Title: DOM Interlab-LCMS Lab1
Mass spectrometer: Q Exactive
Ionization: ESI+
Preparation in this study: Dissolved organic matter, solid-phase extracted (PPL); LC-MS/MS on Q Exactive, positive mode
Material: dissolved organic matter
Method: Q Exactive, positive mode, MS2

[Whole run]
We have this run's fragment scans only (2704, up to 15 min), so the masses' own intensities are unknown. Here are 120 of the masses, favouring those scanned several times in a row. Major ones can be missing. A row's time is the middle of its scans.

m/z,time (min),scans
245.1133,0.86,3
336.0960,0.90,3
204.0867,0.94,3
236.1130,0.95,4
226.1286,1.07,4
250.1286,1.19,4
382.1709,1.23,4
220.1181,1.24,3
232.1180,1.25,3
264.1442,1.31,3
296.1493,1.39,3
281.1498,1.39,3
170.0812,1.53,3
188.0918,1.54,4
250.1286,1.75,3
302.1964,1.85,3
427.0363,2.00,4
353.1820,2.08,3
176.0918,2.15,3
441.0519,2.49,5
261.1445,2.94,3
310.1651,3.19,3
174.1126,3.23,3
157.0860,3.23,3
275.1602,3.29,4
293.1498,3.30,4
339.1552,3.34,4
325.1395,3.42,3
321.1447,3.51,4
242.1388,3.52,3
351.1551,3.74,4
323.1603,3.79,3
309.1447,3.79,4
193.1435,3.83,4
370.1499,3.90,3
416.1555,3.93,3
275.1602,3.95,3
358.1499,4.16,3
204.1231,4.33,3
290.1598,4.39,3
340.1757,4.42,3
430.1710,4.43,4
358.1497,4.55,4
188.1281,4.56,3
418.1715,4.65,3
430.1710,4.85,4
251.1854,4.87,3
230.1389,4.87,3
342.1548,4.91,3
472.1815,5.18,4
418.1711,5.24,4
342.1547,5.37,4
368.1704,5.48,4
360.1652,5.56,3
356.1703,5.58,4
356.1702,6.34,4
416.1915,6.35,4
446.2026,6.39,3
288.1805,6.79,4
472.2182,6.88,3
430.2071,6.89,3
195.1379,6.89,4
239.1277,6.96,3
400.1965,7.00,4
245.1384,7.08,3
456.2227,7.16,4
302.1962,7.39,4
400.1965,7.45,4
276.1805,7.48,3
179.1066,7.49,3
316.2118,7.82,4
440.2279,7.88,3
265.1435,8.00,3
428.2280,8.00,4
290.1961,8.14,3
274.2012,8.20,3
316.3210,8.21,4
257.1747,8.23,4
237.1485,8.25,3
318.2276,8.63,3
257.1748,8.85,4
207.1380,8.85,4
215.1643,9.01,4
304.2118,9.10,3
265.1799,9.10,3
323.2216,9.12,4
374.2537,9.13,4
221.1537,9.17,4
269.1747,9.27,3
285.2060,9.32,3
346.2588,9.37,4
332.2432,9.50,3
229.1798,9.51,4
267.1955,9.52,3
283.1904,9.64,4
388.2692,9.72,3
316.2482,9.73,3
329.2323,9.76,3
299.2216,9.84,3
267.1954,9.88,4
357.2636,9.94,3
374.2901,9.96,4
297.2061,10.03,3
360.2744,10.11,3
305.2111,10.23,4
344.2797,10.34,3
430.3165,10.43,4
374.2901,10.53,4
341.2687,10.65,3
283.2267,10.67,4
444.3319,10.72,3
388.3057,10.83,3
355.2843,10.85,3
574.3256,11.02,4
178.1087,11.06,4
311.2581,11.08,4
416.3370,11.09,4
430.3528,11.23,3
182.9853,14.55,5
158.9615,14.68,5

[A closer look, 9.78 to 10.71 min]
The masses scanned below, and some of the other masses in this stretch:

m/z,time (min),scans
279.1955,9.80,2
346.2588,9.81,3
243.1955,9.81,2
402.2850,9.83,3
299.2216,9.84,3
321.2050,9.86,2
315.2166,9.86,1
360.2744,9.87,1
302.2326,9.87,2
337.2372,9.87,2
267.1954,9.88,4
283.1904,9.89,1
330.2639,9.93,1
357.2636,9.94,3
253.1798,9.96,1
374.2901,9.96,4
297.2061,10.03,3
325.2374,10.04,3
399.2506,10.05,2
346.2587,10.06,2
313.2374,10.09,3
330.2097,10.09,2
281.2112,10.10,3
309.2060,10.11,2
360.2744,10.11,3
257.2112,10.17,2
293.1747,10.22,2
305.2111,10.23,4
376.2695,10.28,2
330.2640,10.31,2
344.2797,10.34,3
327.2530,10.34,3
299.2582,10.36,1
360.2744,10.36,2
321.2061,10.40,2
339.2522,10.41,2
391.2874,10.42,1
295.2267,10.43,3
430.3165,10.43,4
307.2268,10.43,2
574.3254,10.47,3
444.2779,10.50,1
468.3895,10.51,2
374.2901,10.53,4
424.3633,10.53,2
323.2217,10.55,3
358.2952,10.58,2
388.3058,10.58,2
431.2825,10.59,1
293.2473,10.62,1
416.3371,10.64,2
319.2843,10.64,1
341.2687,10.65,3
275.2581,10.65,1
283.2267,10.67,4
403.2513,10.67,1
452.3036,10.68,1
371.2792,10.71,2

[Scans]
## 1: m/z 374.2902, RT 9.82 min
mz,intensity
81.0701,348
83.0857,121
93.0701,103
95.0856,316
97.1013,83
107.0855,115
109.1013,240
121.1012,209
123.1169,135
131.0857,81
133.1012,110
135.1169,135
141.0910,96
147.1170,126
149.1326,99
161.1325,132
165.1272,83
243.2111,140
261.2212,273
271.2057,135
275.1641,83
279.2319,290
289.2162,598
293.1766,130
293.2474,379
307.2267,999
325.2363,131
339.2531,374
Ion formula C20H40NO5+; adduct and structure open. Estimated probability 1.00.
Annotated peaks: m/z 339.2531 C20H35O4+; m/z 307.2267 C19H31O3+; m/z 293.2474 C19H33O2+; m/z 289.2162 C19H29O2+; m/z 279.2319 C18H31O2+; m/z 271.2057 C19H27O+; m/z 261.2212 C18H29O+; m/z 243.2111 C18H27+; m/z 165.1272 C11H17O+; m/z 161.1325 C12H17+; m/z 149.1326 C11H17+; m/z 147.1170 C11H15+; m/z 141.0910 C8H13O2+; m/z 135.1169 C10H15+; m/z 133.1012 C10H13+; m/z 131.0857 C10H11+; m/z 123.1169 C9H15+; m/z 121.1012 C9H13+; m/z 109.1013 C8H13+; m/z 107.0855 C8H11+; m/z 97.1013 C7H13+; m/z 95.0856 C7H11+; m/z 93.0701 C7H9+; m/z 83.0857 C6H11+; m/z 81.0701 C6H9+

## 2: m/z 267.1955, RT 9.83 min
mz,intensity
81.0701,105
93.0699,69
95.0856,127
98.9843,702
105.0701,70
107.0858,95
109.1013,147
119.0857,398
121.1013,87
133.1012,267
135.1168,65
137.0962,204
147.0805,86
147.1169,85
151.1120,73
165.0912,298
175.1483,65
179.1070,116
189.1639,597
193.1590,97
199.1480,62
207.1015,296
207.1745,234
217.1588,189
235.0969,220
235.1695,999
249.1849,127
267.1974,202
Ion formula C16H27O3+; adduct and structure open. Estimated probability 1.00.
Annotated peaks: m/z 267.1974 C16H27O3+ precursor; m/z 249.1849 C16H25O2+; m/z 235.1695 C15H23O2+; m/z 217.1588 C15H21O+; m/z 207.1745 C14H23O+; m/z 199.1480 C15H19+; m/z 193.1590 C13H21O+; m/z 189.1639 C14H21+; m/z 179.1070 C11H15O2+; m/z 175.1483 C13H19+; m/z 165.0912 C10H13O2+; m/z 151.1120 C10H15O+; m/z 147.1169 C11H15+; m/z 137.0962 C9H13O+; m/z 135.1168 C10H15+; m/z 133.1012 C10H13+; m/z 121.1013 C9H13+; m/z 119.0857 C9H11+; m/z 109.1013 C8H13+; m/z 107.0858 C8H11+; m/z 105.0701 C8H9+; m/z 95.0856 C7H11+; m/z 93.0699 C7H9+; m/z 81.0701 C6H9+

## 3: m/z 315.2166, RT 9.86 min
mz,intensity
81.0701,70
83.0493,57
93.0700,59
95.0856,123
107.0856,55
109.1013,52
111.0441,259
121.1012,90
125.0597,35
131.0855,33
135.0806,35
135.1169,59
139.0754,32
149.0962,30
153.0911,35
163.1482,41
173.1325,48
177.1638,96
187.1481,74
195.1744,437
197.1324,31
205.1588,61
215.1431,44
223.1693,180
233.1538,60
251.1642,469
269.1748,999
Likely formula C17H30O5 ([M+H]+, ion C17H31O5+). Estimated probability 0.87.
Annotated peaks: m/z 269.1748 C15H25O4+; m/z 251.1642 C15H23O3+; m/z 233.1538 C15H21O2+; m/z 223.1693 C14H23O2+; m/z 215.1431 C15H19O+; m/z 205.1588 C14H21O+; m/z 195.1744 C13H23O+; m/z 187.1481 C14H19+; m/z 177.1638 C13H21+; m/z 173.1325 C13H17+; m/z 163.1482 C12H19+; m/z 135.1169 C10H15+; m/z 121.1012 C9H13+; m/z 111.0441 C6H7O2+; m/z 109.1013 C8H13+; m/z 107.0856 C8H11+; m/z 95.0856 C7H11+; m/z 93.0700 C7H9+; m/z 83.0493 C5H7O+; m/z 81.0701 C6H9+

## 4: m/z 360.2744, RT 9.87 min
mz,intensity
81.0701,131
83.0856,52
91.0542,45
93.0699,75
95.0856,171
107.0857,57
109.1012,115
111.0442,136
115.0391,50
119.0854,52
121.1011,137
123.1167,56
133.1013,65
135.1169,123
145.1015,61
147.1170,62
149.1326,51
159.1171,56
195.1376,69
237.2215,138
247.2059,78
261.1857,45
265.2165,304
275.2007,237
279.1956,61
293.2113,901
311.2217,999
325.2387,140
Likely formula C19H34O5 ([M+NH4]+, ion C19H38NO5+). Estimated probability 0.99.
Annotated peaks: m/z 311.2217 C18H31O4+; m/z 293.2113 C18H29O3+; m/z 279.1956 C17H27O3+; m/z 275.2007 C18H27O2+; m/z 265.2165 C17H29O2+; m/z 261.1857 C17H25O2+; m/z 247.2059 C17H27O+; m/z 237.2215 C16H29O+; m/z 195.1376 C12H19O2+; m/z 159.1171 C12H15+; m/z 149.1326 C11H17+; m/z 147.1170 C11H15+; m/z 145.1015 C11H13+; m/z 135.1169 C10H15+; m/z 133.1013 C10H13+; m/z 123.1167 C9H15+; m/z 121.1011 C9H13+; m/z 119.0854 C9H11+; m/z 115.0391 C5H7O3+; m/z 111.0442 C6H7O2+; m/z 109.1012 C8H13+; m/z 107.0857 C8H11+; m/z 95.0856 C7H11+; m/z 93.0699 C7H9+; m/z 91.0542 C7H7+; m/z 83.0856 C6H11+; m/z 81.0701 C6H9+

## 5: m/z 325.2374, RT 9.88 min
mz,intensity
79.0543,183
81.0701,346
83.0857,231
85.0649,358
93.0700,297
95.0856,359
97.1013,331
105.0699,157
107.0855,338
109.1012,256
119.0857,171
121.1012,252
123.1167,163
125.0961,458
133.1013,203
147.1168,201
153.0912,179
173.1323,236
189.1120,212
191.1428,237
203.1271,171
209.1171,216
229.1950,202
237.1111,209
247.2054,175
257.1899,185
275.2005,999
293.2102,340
Ion formula C19H33O4+; adduct and structure open. Estimated probability 1.00.
Annotated peaks: m/z 275.2005 C18H27O2+; m/z 257.1899 C18H25O+; m/z 247.2054 C17H27O+; m/z 229.1950 C17H25+; m/z 209.1171 C12H17O3+; m/z 203.1271 C10H19O4+; m/z 191.1428 C13H19O+; m/z 189.1120 C9H17O4+; m/z 173.1323 C13H17+; m/z 153.0912 C9H13O2+; m/z 147.1168 C11H15+; m/z 133.1013 C10H13+; m/z 125.0961 C8H13O+; m/z 123.1167 C9H15+; m/z 121.1012 C9H13+; m/z 119.0857 C9H11+; m/z 109.1012 C8H13+; m/z 107.0855 C8H11+; m/z 105.0699 C8H9+; m/z 97.1013 C7H13+; m/z 95.0856 C7H11+; m/z 93.0700 C7H9+; m/z 85.0649 C5H9O+; m/z 83.0857 C6H11+; m/z 81.0701 C6H9+; m/z 79.0543 C6H7+

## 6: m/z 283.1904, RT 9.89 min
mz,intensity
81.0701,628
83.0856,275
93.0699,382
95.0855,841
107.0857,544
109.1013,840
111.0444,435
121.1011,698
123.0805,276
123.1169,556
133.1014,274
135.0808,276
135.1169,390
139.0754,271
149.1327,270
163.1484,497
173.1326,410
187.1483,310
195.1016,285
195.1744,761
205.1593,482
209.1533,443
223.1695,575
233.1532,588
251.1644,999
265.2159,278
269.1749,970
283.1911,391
Ion formula C16H27O4+; adduct and structure open. Estimated probability 0.99.
Annotated peaks: m/z 283.1911 C16H27O4+ precursor; m/z 269.1749 C15H25O4+; m/z 251.1644 C15H23O3+; m/z 233.1532 C15H21O2+; m/z 223.1695 C14H23O2+; m/z 209.1533 C13H21O2+; m/z 205.1593 C14H21O+; m/z 195.1744 C13H23O+; m/z 195.1016 C11H15O3+; m/z 187.1483 C14H19+; m/z 173.1326 C13H17+; m/z 163.1484 C12H19+; m/z 149.1327 C11H17+; m/z 139.0754 C8H11O2+; m/z 135.1169 C10H15+; m/z 135.0808 C9H11O+; m/z 133.1014 C10H13+; m/z 123.1169 C9H15+; m/z 123.0805 C8H11O+; m/z 121.1011 C9H13+; m/z 111.0444 C6H7O2+; m/z 109.1013 C8H13+; m/z 107.0857 C8H11+; m/z 95.0855 C7H11+; m/z 93.0699 C7H9+; m/z 83.0856 C6H11+; m/z 81.0701 C6H9+

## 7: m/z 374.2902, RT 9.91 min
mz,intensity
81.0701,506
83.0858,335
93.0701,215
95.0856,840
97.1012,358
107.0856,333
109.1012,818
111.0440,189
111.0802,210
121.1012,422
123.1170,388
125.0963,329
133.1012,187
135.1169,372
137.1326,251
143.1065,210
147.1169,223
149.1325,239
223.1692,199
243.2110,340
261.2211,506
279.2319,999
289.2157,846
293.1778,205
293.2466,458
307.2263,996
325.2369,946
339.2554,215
Likely formula C20H36O5 ([M+NH4]+, ion C20H40NO5+). Estimated probability 0.97.
Annotated peaks: m/z 325.2369 C19H33O4+; m/z 307.2263 C19H31O3+; m/z 289.2157 C19H29O2+; m/z 279.2319 C18H31O2+; m/z 261.2211 C18H29O+; m/z 243.2110 C18H27+; m/z 149.1325 C11H17+; m/z 147.1169 C11H15+; m/z 143.1065 C8H15O2+; m/z 137.1326 C10H17+; m/z 135.1169 C10H15+; m/z 133.1012 C10H13+; m/z 125.0963 C8H13O+; m/z 123.1170 C9H15+; m/z 121.1012 C9H13+; m/z 111.0802 C7H11O+; m/z 111.0440 C6H7O2+; m/z 109.1012 C8H13+; m/z 107.0856 C8H11+; m/z 97.1012 C7H13+; m/z 95.0856 C7H11+; m/z 93.0701 C7H9+; m/z 83.0858 C6H11+; m/z 81.0701 C6H9+

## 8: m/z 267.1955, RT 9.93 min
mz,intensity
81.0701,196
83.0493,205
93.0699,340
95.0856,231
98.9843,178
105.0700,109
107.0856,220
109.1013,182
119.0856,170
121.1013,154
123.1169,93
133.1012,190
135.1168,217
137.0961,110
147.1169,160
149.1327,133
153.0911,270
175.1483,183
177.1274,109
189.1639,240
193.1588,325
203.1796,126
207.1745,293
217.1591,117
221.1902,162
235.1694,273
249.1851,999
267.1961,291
Ion formula C16H27O3+; adduct and structure open. May be an in-source fragment. Estimated probability 1.00.
Annotated peaks: m/z 267.1961 C16H27O3+ precursor; m/z 249.1851 C16H25O2+; m/z 235.1694 C15H23O2+; m/z 221.1902 C15H25O+; m/z 217.1591 C15H21O+; m/z 207.1745 C14H23O+; m/z 203.1796 C15H23+; m/z 193.1588 C13H21O+; m/z 189.1639 C14H21+; m/z 177.1274 C12H17O+; m/z 175.1483 C13H19+; m/z 153.0911 C9H13O2+; m/z 149.1327 C11H17+; m/z 147.1169 C11H15+; m/z 137.0961 C9H13O+; m/z 135.1168 C10H15+; m/z 133.1012 C10H13+; m/z 123.1169 C9H15+; m/z 121.1013 C9H13+; m/z 119.0856 C9H11+; m/z 109.1013 C8H13+; m/z 107.0856 C8H11+; m/z 105.0700 C8H9+; m/z 95.0856 C7H11+; m/z 93.0699 C7H9+; m/z 83.0493 C5H7O+; m/z 81.0701 C6H9+

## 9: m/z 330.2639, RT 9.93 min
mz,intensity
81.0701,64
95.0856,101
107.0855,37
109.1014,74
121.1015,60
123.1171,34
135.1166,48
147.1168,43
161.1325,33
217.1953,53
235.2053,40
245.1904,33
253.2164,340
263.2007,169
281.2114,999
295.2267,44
Likely formula C18H32O4 ([M+NH4]+, ion C18H36NO4+). Estimated probability 0.99.
Annotated peaks: m/z 295.2267 C18H31O3+; m/z 281.2114 C17H29O3+; m/z 263.2007 C17H27O2+; m/z 253.2164 C16H29O2+; m/z 235.2053 C16H27O+; m/z 217.1953 C16H25+; m/z 147.1168 C11H15+; m/z 135.1166 C10H15+; m/z 121.1015 C9H13+; m/z 109.1014 C8H13+; m/z 95.0856 C7H11+; m/z 81.0701 C6H9+

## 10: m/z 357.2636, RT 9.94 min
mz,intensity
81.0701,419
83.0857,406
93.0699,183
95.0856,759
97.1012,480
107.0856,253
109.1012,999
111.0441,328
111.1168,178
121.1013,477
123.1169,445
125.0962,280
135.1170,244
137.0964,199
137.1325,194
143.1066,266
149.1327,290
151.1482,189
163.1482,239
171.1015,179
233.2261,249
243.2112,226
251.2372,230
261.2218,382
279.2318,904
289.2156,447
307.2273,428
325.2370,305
Appears at about the same time as scan 7, and together they fit one molecule, C20H36O5, as [M+NH4]+ there and [M+H]+ here. That would make the ion C20H37O5+.
Annotated peaks: m/z 325.2370 C19H33O4+; m/z 307.2273 C19H31O3+; m/z 289.2156 C19H29O2+; m/z 279.2318 C18H31O2+; m/z 261.2218 C18H29O+; m/z 251.2372 C17H31O+; m/z 243.2112 C18H27+; m/z 233.2261 C17H29+; m/z 171.1015 C9H15O3+; m/z 163.1482 C12H19+; m/z 151.1482 C11H19+; m/z 149.1327 C11H17+; m/z 143.1066 C8H15O2+; m/z 137.1325 C10H17+; m/z 137.0964 C9H13O+; m/z 135.1170 C10H15+; m/z 125.0962 C8H13O+; m/z 123.1169 C9H15+; m/z 121.1013 C9H13+; m/z 111.1168 C8H15+; m/z 111.0441 C6H7O2+; m/z 109.1012 C8H13+; m/z 107.0856 C8H11+; m/z 97.1012 C7H13+; m/z 95.0856 C7H11+; m/z 93.0699 C7H9+; m/z 83.0857 C6H11+; m/z 81.0701 C6H9+

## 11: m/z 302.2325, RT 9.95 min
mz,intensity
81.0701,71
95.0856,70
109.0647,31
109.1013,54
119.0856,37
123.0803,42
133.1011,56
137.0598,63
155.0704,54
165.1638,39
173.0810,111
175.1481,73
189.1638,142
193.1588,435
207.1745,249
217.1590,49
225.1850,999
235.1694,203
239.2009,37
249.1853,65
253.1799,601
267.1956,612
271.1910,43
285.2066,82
Ion formula C16H32NO4+; adduct and structure open. Estimated probability 1.00.
Annotated peaks: m/z 285.2066 C16H29O4+; m/z 271.1910 C15H27O4+; m/z 267.1956 C16H27O3+; m/z 253.1799 C15H25O3+; m/z 249.1853 C16H25O2+; m/z 235.1694 C15H23O2+; m/z 225.1850 C14H25O2+; m/z 217.1590 C15H21O+; m/z 207.1745 C14H23O+; m/z 193.1588 C13H21O+; m/z 189.1638 C14H21+; m/z 175.1481 C13H19+; m/z 173.0810 C8H13O4+; m/z 155.0704 C8H11O3+; m/z 137.0598 C8H9O2+; m/z 133.1011 C10H13+; m/z 123.0803 C8H11O+; m/z 109.1013 C8H13+; m/z 95.0856 C7H11+; m/z 81.0701 C6H9+

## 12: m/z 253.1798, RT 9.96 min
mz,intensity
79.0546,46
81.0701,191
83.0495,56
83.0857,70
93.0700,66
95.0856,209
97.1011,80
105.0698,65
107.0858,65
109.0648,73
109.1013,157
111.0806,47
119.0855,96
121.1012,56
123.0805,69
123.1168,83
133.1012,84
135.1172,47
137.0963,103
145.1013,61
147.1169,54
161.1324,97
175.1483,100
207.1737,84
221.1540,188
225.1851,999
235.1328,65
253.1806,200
Ion formula C15H25O3+; adduct and structure open. Estimated probability 1.00.
Annotated peaks: m/z 253.1806 C15H25O3+ precursor; m/z 225.1851 C14H25O2+; m/z 221.1540 C14H21O2+; m/z 207.1737 C14H23O+; m/z 175.1483 C13H19+; m/z 161.1324 C12H17+; m/z 147.1169 C11H15+; m/z 137.0963 C9H13O+; m/z 135.1172 C10H15+; m/z 133.1012 C10H13+; m/z 123.1168 C9H15+; m/z 123.0805 C8H11O+; m/z 121.1012 C9H13+; m/z 119.0855 C9H11+; m/z 111.0806 C7H11O+; m/z 109.1013 C8H13+; m/z 109.0648 C7H9O+; m/z 107.0858 C8H11+; m/z 105.0698 C8H9+; m/z 97.1011 C7H13+; m/z 95.0856 C7H11+; m/z 93.0700 C7H9+; m/z 83.0857 C6H11+; m/z 83.0495 C5H7O+; m/z 81.0701 C6H9+; m/z 79.0546 C6H7+

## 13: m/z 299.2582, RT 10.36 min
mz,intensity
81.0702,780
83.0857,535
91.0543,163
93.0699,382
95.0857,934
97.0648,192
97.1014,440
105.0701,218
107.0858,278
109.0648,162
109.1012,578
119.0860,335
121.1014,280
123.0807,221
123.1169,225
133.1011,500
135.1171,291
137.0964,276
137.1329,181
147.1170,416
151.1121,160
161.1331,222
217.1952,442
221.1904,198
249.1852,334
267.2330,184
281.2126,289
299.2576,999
Likely formula C18H34O3 ([M+H]+, ion C18H35O3+). Estimated probability 0.83.
Annotated peaks: m/z 299.2576 C18H35O3+ precursor; m/z 267.2330 C17H31O2+; m/z 221.1904 C15H25O+; m/z 217.1952 C16H25+; m/z 161.1331 C12H17+; m/z 151.1121 C10H15O+; m/z 147.1170 C11H15+; m/z 137.1329 C10H17+; m/z 137.0964 C9H13O+; m/z 135.1171 C10H15+; m/z 133.1011 C10H13+; m/z 123.1169 C9H15+; m/z 123.0807 C8H11O+; m/z 121.1014 C9H13+; m/z 119.0860 C9H11+; m/z 109.1012 C8H13+; m/z 109.0648 C7H9O+; m/z 107.0858 C8H11+; m/z 105.0701 C8H9+; m/z 97.1014 C7H13+; m/z 97.0648 C6H9O+; m/z 95.0857 C7H11+; m/z 93.0699 C7H9+; m/z 91.0543 C7H7+; m/z 83.0857 C6H11+; m/z 81.0702 C6H9+

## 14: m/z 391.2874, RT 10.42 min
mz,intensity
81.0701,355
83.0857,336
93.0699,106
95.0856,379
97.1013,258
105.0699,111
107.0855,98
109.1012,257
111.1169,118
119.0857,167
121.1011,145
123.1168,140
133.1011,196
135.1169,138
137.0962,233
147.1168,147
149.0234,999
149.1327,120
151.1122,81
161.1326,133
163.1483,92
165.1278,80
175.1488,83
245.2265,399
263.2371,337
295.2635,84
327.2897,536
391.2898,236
Small ions: 165.1278 C11H17O+, 163.1483 C12H19+, 161.1326 C12H17+, 151.1122 C10H15O+, 149.1327 C11H17+, 147.1168 C11H15+, 137.0962 C9H13O+, 135.1169 C10H15+, 133.1011 C10H13+, 123.1168 C9H15+, 121.1011 C9H13+, 119.0857 C9H11+, 111.1169 C8H15+, 109.1012 C8H13+, 107.0855 C8H11+, 105.0699 C8H9+, 97.1013 C7H13+, 95.0856 C7H11+, 93.0699 C7H9+, 83.0857 C6H11+, 81.0701 C6H9+. Candidate ion formulas, none certain: C21H43O4S+, score 0.45.

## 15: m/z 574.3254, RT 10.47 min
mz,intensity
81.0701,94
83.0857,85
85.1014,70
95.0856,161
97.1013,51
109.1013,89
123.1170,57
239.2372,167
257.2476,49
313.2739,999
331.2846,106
A weak lead: SQMG 16:0, C25H48O11S, [M+NH4]+. Estimated probability 0.59.
Annotated peaks: m/z 331.2846 C19H39O4+; m/z 313.2739 C19H37O3+; m/z 257.2476 C16H33O2+; m/z 239.2372 C16H31O+; m/z 123.1170 C9H15+; m/z 109.1013 C8H13+; m/z 97.1013 C7H13+; m/z 95.0856 C7H11+; m/z 85.1014 C6H13+; m/z 83.0857 C6H11+; m/z 81.0701 C6H9+

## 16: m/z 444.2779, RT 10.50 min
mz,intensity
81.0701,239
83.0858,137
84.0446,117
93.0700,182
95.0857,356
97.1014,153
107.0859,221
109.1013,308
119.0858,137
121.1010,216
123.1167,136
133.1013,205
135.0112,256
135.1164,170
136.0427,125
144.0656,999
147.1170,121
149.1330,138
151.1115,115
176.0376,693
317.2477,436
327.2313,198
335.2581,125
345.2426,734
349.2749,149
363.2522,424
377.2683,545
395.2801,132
Candidate ion formulas, none certain: C23H42NO5S+, score 0.69. Under C23H42NO5S+: fragments: 395.2801 C23H39O5+, 377.2683 C23H37O4+, 349.2749 C22H37O3+, 345.2426 C22H33O3+, 335.2581 C21H35O3+, 327.2313 C22H31O2+, 317.2477 C21H33O2+, 176.0376 C6H10NO3S+, 151.1115 C10H15O+, 149.1330 C11H17+, 147.1170 C11H15+, 144.0656 C6H10NO3+, 136.0427 C4H10NO2S+, 135.1164 C10H15+, 135.0112 C4H7O3S+, 133.1013 C10H13+, 123.1167 C9H15+, 121.1010 C9H13+, 119.0858 C9H11+, 109.1013 C8H13+, 107.0859 C8H11+, 97.1014 C7H13+, 95.0857 C7H11+, 93.0700 C7H9+, 84.0446 C4H6NO+, 83.0858 C6H11+, 81.0701 C6H9+.

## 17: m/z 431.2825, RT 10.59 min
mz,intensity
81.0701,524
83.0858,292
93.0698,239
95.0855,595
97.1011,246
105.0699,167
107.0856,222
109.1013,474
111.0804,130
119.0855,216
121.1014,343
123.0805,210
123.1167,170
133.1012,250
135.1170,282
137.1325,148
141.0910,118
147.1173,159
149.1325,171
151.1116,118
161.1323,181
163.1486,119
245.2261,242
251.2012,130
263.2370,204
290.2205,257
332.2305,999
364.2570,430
Small ions: 163.1486 C12H19+, 161.1323 C12H17+, 151.1116 C10H15O+, 149.1325 C11H17+, 147.1173 C11H15+, 141.0910 C8H13O2+, 137.1325 C10H17+, 135.1170 C10H15+, 133.1012 C10H13+, 123.1167 C9H15+, 123.0805 C8H11O+, 121.1014 C9H13+, 119.0855 C9H11+, 111.0804 C7H11O+, 109.1013 C8H13+, 107.0856 C8H11+, 105.0699 C8H9+, 97.1011 C7H13+, 95.0855 C7H11+, 93.0698 C7H9+, 83.0858 C6H11+, 81.0701 C6H9+.

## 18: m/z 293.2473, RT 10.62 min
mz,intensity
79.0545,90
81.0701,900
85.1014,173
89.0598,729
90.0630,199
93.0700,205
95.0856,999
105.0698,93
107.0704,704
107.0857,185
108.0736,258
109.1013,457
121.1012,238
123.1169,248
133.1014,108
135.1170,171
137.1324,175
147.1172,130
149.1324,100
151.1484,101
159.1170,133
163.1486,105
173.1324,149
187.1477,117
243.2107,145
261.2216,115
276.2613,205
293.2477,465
Likely formula C19H32O2 ([M+H]+, ion C19H33O2+). Estimated probability 0.90.
Annotated peaks: m/z 293.2477 C19H33O2+ precursor; m/z 261.2216 C18H29O+; m/z 243.2107 C18H27+; m/z 163.1486 C12H19+; m/z 159.1170 C12H15+; m/z 151.1484 C11H19+; m/z 149.1324 C11H17+; m/z 147.1172 C11H15+; m/z 137.1324 C10H17+; m/z 135.1170 C10H15+; m/z 133.1014 C10H13+; m/z 123.1169 C9H15+; m/z 121.1012 C9H13+; m/z 109.1013 C8H13+; m/z 107.0857 C8H11+; m/z 105.0698 C8H9+; m/z 95.0856 C7H11+; m/z 93.0700 C7H9+; m/z 85.1014 C6H13+; m/z 81.0701 C6H9+; m/z 79.0545 C6H7+

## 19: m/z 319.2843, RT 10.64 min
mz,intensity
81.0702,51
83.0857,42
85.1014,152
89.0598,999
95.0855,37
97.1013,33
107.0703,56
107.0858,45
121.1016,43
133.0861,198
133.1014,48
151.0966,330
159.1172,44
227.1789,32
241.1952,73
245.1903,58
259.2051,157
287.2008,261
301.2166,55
Likely Triethylene Glycol Monododecyl Ether, CCCCCCCCCCCCOCCOCCOCCO or a close isomer (C18H38O4, [M+H]+). Estimated probability 0.76. Class: Organooxygen compounds.
Annotated peaks: m/z 151.0966 C6H15O4+; m/z 133.1014 C10H13+; m/z 121.1016 C9H13+; m/z 107.0858 C8H11+; m/z 107.0703 C4H11O3+; m/z 85.1014 C6H13+; m/z 83.0857 C6H11+; m/z 81.0702 C6H9+

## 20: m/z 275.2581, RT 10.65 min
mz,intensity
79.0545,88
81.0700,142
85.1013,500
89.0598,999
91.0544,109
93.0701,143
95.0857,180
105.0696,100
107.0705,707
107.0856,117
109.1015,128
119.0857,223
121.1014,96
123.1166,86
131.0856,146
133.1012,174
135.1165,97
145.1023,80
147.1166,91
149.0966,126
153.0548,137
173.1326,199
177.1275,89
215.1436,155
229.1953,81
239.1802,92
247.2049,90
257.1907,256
Tentative composition C16H35O3+. Estimated probability 0.54.
Annotated peaks: m/z 135.1165 C10H15+; m/z 123.1166 C9H15+; m/z 121.1014 C9H13+; m/z 109.1015 C8H13+; m/z 107.0856 C8H11+; m/z 107.0705 C4H11O3+; m/z 95.0857 C7H11+; m/z 93.0701 C7H9+; m/z 85.1013 C6H13+; m/z 81.0700 C6H9+; m/z 79.0545 C6H7+
Ranked candidates for C16H34O3 [M+H]+: 2-(2-dodecoxyethoxy)ethanol, CCCCCCCCCCCCOCCOCCO: 0.29; other: 0.71

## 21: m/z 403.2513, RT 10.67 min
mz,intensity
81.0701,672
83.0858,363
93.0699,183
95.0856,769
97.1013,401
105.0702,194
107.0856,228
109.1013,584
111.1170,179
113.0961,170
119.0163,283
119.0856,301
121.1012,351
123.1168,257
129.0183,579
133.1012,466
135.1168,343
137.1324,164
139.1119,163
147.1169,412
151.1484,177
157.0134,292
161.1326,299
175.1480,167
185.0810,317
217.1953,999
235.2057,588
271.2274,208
Small ions: 161.1326 C12H17+, 157.0134 C6H5O5+, 151.1484 C11H19+, 147.1169 C11H15+, 139.1119 C9H15O+, 137.1324 C10H17+, 135.1168 C10H15+, 133.1012 C10H13+, 129.0183 C5H5O4+, 123.1168 C9H15+, 121.1012 C9H13+, 119.0856 C9H11+, 113.0961 C7H13O+, 111.1170 C8H15+, 109.1013 C8H13+, 107.0856 C8H11+, 105.0702 C8H9+, 97.1013 C7H13+, 95.0856 C7H11+, 93.0699 C7H9+, 83.0858 C6H11+, 81.0701 C6H9+. Candidate ion formulas, none certain: C21H39O5S+, score 0.46.

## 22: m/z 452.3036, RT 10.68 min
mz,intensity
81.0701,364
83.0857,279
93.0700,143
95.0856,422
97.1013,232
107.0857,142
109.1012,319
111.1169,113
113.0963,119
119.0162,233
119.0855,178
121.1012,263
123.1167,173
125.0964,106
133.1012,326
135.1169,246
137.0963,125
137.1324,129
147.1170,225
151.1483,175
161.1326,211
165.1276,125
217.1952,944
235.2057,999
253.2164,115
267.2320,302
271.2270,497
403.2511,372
Likely formula C22H42O6S ([M+NH4]+, ion C22H46NO6S+). Estimated probability 0.88.
Annotated peaks: m/z 403.2511 C21H39O5S+; m/z 271.2270 C16H31O3+; m/z 267.2320 C17H31O2+; m/z 253.2164 C16H29O2+; m/z 235.2057 C16H27O+; m/z 217.1952 C16H25+; m/z 165.1276 C11H17O+; m/z 161.1326 C12H17+; m/z 151.1483 C11H19+; m/z 147.1170 C11H15+; m/z 137.1324 C10H17+; m/z 137.0963 C9H13O+; m/z 135.1169 C10H15+; m/z 133.1012 C10H13+; m/z 125.0964 C8H13O+; m/z 123.1167 C9H15+; m/z 121.1012 C9H13+; m/z 119.0855 C9H11+; m/z 119.0162 C4H7O2S+; m/z 113.0963 C7H13O+; m/z 111.1169 C8H15+; m/z 109.1012 C8H13+; m/z 107.0857 C8H11+; m/z 97.1013 C7H13+; m/z 95.0856 C7H11+; m/z 93.0700 C7H9+; m/z 83.0857 C6H11+; m/z 81.0701 C6H9+

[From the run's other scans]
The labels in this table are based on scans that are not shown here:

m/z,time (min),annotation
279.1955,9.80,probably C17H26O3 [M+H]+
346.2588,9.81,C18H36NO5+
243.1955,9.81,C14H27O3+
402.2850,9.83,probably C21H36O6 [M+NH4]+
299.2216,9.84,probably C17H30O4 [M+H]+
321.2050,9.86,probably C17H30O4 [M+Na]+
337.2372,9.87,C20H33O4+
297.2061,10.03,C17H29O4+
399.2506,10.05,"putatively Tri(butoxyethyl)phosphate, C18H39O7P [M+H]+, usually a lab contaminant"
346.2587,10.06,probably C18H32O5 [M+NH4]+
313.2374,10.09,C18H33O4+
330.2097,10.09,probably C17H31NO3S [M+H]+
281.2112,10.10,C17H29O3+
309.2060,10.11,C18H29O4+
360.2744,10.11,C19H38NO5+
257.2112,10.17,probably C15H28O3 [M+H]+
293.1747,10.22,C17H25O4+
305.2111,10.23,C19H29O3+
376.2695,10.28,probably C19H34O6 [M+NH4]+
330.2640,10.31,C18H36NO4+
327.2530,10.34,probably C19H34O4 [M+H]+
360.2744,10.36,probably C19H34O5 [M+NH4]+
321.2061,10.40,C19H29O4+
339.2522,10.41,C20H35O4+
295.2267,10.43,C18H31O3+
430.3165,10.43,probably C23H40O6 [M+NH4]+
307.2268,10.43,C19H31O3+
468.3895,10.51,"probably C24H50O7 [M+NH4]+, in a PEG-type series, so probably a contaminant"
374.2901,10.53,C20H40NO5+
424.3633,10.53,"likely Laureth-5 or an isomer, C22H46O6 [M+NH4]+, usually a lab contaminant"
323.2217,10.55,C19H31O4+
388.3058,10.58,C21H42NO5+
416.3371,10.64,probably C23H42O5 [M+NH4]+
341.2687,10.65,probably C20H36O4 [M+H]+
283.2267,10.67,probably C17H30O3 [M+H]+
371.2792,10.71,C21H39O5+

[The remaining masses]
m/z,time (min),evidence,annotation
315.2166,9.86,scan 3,probably C17H30O5 [M+H]+
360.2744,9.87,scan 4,probably C19H34O5 [M+NH4]+
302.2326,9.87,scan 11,C16H32NO4+
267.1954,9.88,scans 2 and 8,C16H27O3+
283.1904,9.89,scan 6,C16H27O4+
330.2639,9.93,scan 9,probably C18H32O4 [M+NH4]+
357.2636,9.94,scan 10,probably C20H36O5 [M+H]+
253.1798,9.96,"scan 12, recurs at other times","C15H25O3+ (perhaps background, or a peak's tail)"
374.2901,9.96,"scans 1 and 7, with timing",probably [M+NH4]+ of the molecule that gives 357.2636 (C20H36O5)
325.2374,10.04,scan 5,C19H33O4+
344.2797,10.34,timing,probably [M+NH4]+ of the molecule that gives 327.2530 (C19H34O4)
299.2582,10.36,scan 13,probably C18H34O3 [M+H]+
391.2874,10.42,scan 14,no label
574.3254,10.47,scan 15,"tentatively SQMG 16:0, C25H48O11S [M+NH4]+"
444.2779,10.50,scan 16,no label
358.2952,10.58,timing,probably [M+NH4]+ of the molecule that gives 341.2687 (C20H36O4)
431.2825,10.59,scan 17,no label
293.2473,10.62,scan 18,probably C19H32O2 [M+H]+
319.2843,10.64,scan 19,"likely Triethylene Glycol Monododecyl Ether or an isomer, C18H38O4 [M+H]+, usually a lab contaminant"
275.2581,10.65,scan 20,tentatively C16H35O3+
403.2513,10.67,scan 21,no label
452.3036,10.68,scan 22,probably C22H42O6S [M+NH4]+

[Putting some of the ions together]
- At 9.94 min, 2 masses probably come from one molecule, C20H36O5: 357.2636 [M+H]+ and 374.2901 [M+NH4]+.
- At 10.34 min, 2 masses probably come from one molecule, C19H34O4: 327.2530 [M+H]+ and 344.2797 [M+NH4]+.
- At 10.65 min, 2 masses probably come from one molecule, C20H36O4: 341.2687 [M+H]+ and 358.2952 [M+NH4]+.